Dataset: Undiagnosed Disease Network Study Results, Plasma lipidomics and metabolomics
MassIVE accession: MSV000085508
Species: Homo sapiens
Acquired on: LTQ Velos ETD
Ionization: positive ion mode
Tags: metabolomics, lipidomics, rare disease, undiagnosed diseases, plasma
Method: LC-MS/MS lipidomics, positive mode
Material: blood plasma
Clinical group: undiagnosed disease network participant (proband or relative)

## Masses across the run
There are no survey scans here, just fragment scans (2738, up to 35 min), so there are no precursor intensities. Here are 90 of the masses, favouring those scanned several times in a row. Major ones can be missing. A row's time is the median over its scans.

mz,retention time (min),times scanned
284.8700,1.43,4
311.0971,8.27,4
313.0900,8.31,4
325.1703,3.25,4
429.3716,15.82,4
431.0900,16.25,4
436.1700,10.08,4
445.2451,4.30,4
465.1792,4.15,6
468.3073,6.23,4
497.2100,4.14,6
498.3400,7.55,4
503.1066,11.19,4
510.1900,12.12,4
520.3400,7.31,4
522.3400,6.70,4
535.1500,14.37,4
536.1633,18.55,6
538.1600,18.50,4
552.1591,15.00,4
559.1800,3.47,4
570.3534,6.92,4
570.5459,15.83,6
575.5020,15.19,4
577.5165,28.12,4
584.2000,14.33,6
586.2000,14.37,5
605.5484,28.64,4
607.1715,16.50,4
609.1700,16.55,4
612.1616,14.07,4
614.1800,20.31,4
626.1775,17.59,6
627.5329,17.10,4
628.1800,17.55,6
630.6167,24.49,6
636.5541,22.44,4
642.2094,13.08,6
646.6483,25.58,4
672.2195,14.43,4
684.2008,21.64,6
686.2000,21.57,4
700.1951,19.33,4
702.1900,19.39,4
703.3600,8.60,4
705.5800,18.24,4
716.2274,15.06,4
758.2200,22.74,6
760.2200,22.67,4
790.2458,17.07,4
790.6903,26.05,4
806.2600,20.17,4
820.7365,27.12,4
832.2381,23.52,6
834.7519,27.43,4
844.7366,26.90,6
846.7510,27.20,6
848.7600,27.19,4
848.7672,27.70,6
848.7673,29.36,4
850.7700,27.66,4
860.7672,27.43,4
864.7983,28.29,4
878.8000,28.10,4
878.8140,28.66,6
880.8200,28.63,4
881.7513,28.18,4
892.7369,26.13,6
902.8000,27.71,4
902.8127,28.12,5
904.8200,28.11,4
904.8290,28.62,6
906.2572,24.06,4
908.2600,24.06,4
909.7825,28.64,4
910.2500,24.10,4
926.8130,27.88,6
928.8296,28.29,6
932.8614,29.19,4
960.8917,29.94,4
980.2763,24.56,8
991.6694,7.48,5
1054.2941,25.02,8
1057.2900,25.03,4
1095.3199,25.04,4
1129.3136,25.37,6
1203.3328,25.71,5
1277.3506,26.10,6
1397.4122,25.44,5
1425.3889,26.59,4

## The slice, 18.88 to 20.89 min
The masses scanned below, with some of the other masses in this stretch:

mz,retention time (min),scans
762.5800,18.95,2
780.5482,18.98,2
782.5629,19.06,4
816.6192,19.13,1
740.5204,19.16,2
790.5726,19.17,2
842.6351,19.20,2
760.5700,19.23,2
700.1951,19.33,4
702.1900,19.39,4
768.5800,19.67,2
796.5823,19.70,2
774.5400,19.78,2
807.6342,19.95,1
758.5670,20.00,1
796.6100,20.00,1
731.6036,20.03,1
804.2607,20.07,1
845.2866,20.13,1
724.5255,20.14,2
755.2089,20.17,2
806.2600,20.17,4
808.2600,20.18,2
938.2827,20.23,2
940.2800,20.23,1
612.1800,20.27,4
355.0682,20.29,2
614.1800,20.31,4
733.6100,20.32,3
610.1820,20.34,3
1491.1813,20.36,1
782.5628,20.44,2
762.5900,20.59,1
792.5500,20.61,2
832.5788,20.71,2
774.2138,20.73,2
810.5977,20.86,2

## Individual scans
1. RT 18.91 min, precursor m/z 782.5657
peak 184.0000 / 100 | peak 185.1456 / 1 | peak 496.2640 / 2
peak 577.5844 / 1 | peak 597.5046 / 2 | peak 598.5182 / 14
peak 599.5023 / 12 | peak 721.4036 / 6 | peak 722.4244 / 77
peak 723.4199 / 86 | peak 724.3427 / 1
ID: Tentative composition C44H81NO8P+. Some main peaks are unassigned, so the spectrum may be mixed.

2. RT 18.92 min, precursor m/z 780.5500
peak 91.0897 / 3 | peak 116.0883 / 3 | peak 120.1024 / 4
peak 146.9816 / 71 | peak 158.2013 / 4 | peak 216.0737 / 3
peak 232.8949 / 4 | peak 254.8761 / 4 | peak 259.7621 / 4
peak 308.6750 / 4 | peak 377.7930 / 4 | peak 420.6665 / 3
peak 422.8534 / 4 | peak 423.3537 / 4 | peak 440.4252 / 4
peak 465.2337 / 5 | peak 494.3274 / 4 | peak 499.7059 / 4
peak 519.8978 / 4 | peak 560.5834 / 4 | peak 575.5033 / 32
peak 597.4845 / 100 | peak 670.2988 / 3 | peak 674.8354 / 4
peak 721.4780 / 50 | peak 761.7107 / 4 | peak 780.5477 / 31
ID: Likely formula C42H80NO8P ([M+Na]+, ion C42H80NNaO8P+). Estimated probability 0.81. Likely class: Glycerophospholipids.
Assigned peaks: 146.9816 C2H5NaO4P+; 575.5033 C37H67O4+; 721.4780 C39H71NaO8P+ (C3H9N lost); 780.5477 C42H80NNaO8P+ precursor

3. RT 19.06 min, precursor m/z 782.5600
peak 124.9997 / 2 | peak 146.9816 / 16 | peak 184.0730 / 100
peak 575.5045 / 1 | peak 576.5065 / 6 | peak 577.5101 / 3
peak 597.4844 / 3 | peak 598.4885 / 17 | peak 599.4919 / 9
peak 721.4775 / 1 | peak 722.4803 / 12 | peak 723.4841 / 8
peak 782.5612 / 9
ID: Tentative composition C42H82NNaO8P+. Estimated probability 0.64. Likely class: Glycerophospholipids.
Assigned peaks: 146.9816 C2H5NaO4P+; 782.5612 C42H82NNaO8P+ precursor

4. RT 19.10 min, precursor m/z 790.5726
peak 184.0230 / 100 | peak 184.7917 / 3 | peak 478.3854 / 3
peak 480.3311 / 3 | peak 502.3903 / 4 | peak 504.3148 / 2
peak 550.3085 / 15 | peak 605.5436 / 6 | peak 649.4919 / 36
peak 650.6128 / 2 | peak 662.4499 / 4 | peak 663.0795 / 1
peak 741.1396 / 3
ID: Tentative composition C46H81NO7P+. This scan alone may not settle the call.

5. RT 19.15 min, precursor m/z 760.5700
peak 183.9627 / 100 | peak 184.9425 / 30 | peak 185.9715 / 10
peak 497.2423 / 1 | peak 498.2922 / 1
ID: Tentative composition C45H78NO8+.

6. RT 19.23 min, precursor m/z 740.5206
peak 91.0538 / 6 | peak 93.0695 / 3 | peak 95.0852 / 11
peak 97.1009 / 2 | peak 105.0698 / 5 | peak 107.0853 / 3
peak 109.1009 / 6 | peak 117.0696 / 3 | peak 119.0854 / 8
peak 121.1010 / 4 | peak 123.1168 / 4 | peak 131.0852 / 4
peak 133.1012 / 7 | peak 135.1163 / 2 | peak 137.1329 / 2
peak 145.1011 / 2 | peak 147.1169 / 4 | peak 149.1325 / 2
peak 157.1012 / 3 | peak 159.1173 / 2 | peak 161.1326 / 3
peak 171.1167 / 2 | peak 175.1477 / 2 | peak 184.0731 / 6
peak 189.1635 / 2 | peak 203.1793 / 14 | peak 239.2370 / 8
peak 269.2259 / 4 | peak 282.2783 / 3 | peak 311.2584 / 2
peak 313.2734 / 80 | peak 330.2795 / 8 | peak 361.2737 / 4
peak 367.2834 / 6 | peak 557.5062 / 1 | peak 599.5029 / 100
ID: Ion formula C41H75NO8P+; adduct and structure open. Estimated probability 1.00.
Assigned peaks: 91.0538 C7H7+; 95.0852 C7H11+; 105.0698 C8H9+; 109.1009 C8H13+; 119.0854 C9H11+; 121.1010 C9H13+; 123.1168 C9H15+; 133.1012 C10H13+; 147.1169 C11H15+; 184.0731 C5H15NO4P+; 203.1793 C15H23+; 239.2370 C16H31O+; 313.2734 C19H37O3+; 330.2795 C22H36NO+; 367.2834 C22H39O4+; 599.5029 C39H67O4+ (C2H8NO4P lost)

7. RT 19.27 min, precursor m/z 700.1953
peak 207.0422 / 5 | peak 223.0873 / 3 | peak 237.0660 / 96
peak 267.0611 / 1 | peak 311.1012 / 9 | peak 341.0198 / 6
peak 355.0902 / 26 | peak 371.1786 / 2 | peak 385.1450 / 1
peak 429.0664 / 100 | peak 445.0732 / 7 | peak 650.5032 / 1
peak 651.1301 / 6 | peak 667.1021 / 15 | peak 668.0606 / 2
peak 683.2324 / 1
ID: Reads as siloxane background ion. This scan alone may not settle the call. Estimated probability 0.93.

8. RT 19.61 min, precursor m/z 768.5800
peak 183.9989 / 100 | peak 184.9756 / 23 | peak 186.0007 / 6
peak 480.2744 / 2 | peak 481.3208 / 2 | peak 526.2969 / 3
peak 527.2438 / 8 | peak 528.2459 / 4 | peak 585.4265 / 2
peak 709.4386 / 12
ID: Tentative composition C44H81NO7P+. The selected precursor is its M+2 isotope peak.

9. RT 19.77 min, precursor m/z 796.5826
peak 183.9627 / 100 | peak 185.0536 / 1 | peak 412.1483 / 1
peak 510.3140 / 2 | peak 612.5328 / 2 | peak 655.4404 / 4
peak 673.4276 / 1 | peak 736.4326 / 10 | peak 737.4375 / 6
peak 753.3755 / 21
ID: Tentative composition C45H83NO8P+. This scan alone may not settle the call.

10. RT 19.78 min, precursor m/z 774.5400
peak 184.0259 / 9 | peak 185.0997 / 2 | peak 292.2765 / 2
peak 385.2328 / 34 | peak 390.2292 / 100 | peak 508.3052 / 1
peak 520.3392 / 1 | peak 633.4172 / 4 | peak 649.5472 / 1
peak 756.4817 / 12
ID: Ion formula C45H77NO7P+; adduct and structure open. This scan alone may not settle the call.

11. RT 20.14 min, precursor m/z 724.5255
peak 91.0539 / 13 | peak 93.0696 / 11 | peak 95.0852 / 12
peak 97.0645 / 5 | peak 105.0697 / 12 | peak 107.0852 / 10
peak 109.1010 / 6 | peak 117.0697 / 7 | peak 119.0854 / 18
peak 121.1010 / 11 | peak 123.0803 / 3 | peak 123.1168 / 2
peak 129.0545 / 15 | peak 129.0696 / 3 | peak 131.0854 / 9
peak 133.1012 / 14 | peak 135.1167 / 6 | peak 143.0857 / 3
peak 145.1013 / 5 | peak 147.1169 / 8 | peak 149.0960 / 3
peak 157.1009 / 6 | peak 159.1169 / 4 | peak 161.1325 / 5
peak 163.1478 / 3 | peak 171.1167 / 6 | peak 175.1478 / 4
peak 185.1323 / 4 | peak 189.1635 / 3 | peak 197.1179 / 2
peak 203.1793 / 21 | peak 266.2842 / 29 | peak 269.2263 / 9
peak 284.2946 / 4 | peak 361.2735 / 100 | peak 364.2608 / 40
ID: Ion formula C41H75NO7P+; adduct and structure open. Estimated probability 1.00. Likely class: Glycerophospholipids.
Assigned peaks: 91.0539 C7H7+; 93.0696 C7H9+; 95.0852 C7H11+; 97.0645 C6H9O+; 105.0697 C8H9+; 107.0852 C8H11+; 109.1010 C8H13+; 117.0697 C9H9+; 119.0854 C9H11+; 121.1010 C9H13+; 129.0545 C6H9O3+; 131.0854 C10H11+; 133.1012 C10H13+; 135.1167 C10H15+; 145.1013 C11H13+; 147.1169 C11H15+; 157.1009 C12H13+; 159.1169 C12H15+; 161.1325 C12H17+; 171.1167 C13H15+; 175.1478 C13H19+; 185.1323 C14H17+; 203.1793 C15H23+; 266.2842 C18H36N+; 269.2263 C20H29+; 361.2735 C23H37O3+; 364.2608 C18H39NO4P+

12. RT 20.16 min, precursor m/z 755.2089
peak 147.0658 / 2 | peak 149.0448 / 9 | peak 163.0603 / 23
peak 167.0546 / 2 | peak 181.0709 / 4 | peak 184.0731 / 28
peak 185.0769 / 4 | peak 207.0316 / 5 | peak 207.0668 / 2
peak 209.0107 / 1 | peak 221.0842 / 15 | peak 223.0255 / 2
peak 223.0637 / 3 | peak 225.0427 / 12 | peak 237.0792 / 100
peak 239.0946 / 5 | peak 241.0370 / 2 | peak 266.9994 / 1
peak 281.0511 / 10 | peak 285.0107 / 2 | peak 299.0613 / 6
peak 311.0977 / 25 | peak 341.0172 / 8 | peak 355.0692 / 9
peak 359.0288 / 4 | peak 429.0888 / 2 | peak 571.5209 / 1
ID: Ranked ion formulas (unconfirmed): C36H39N2O14S+, score 0.18.

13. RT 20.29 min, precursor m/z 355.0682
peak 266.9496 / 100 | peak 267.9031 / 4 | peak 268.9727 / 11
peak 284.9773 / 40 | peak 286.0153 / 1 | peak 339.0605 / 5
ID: Reads as inorganic or metal-containing ion. Estimated probability 0.65.

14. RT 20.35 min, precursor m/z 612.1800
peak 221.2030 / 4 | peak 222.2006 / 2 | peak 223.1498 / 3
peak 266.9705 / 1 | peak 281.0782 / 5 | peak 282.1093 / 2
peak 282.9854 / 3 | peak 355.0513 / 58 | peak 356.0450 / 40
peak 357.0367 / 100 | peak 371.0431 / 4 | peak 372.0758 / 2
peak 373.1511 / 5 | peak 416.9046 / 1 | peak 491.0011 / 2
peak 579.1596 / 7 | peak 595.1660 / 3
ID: Reads as siloxane background ion. This scan alone may not settle the call. Estimated probability 0.93.

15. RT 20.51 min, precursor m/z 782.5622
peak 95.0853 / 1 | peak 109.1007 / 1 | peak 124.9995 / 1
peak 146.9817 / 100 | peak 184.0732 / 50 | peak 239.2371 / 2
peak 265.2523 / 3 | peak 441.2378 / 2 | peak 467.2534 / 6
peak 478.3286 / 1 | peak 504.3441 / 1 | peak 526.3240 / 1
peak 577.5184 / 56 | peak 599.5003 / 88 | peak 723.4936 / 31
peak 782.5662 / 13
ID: [M+Na]+ of PC 34:1, C42H82NO8P. Estimated probability 0.97.
Assigned peaks: 146.9817 C2H5NaO4P+; 467.2534 C23H41NaO6P+; 577.5184 C37H69O4+; 723.4936 C39H73NaO8P+ (C3H9N lost); 782.5662 C42H82NNaO8P+ precursor

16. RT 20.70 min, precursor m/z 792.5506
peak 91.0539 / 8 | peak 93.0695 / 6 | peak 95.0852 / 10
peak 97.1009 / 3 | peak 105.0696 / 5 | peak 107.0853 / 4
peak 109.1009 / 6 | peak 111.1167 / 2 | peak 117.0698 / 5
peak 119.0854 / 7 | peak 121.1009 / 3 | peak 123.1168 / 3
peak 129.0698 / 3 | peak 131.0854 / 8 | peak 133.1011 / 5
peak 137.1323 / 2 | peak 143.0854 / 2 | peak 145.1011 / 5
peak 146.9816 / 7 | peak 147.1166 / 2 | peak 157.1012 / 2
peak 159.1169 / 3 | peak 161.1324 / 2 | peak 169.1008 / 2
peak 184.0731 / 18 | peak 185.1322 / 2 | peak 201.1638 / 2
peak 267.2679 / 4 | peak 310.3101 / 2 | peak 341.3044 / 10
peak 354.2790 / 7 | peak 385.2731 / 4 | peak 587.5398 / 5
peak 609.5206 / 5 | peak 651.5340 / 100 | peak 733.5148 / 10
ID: Ion formula C45H79NO8P+; adduct and structure open. Estimated probability 1.00. Likely class: Glycerophospholipids.
Assigned peaks: 91.0539 C7H7+; 93.0695 C7H9+; 95.0852 C7H11+; 105.0696 C8H9+; 109.1009 C8H13+; 117.0698 C9H9+; 119.0854 C9H11+; 131.0854 C10H11+; 133.1011 C10H13+; 145.1011 C11H13+; 184.0731 C5H15NO4P+; 267.2679 C18H35O+; 341.3044 C21H41O3+; 354.2790 C24H36NO+; 385.2731 C25H37O3+; 587.5398 C39H71O3+; 651.5340 C43H71O4+ (C2H8NO4P lost); 733.5148 C43H74O7P+ (C2H5NO lost)

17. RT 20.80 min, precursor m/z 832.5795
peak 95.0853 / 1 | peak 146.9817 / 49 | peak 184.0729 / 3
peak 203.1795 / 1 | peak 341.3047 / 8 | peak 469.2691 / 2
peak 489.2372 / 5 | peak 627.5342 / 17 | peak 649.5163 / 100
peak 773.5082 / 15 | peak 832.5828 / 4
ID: Tentatively the lipid PC 38:4 (C46H84NO8P, [M+Na]+). Estimated probability 0.50.
Assigned peaks: 146.9817 C2H5NaO4P+; 341.3047 C21H41O3+; 489.2372 C25H39NaO6P+; 773.5082 C43H75NaO8P+ (C3H9N lost); 832.5828 C46H84NNaO8P+ precursor

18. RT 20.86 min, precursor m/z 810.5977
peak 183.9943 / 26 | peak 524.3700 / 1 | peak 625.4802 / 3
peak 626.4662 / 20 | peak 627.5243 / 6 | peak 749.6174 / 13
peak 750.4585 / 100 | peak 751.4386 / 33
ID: Tentative composition C46H85NO8P+. Some main peaks are unassigned, so the spectrum may be mixed.

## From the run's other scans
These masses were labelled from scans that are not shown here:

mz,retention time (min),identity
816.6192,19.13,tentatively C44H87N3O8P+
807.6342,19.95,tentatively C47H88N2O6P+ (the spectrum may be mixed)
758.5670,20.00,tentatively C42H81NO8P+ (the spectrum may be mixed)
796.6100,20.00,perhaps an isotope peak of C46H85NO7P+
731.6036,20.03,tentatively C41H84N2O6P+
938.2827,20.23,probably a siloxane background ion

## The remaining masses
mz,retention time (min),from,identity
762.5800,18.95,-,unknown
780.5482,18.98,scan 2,probably C42H80NO8P [M+Na]+
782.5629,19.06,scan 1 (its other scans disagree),tentatively C44H81NO8P+ (the spectrum may be mixed)
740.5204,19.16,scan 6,C41H75NO8P+
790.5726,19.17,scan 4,tentatively C46H81NO7P+
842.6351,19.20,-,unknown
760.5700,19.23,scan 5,tentatively C45H78NO8+
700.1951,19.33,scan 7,probably a siloxane background ion
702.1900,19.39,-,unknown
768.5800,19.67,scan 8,perhaps an isotope peak of C44H81NO7P+
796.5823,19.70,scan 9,tentatively C45H83NO8P+
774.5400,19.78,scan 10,probably C45H77NO7P+
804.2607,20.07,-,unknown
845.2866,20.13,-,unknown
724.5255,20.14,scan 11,C41H75NO7P+
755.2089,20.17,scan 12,unknown
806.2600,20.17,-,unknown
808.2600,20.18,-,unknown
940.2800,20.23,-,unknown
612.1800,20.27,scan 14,probably a siloxane background ion
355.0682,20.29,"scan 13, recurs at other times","probably an inorganic or metal-containing ion (perhaps background, or a peak's tail)"
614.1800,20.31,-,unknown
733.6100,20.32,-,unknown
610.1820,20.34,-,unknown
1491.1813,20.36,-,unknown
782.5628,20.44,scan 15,"PC 34:1, C42H82NO8P [M+Na]+"
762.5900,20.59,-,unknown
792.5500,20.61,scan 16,C45H79NO8P+
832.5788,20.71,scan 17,"tentatively PC 38:4, C46H84NO8P [M+Na]+"
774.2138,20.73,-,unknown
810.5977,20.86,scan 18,tentatively C46H85NO8P+ (the spectrum may be mixed)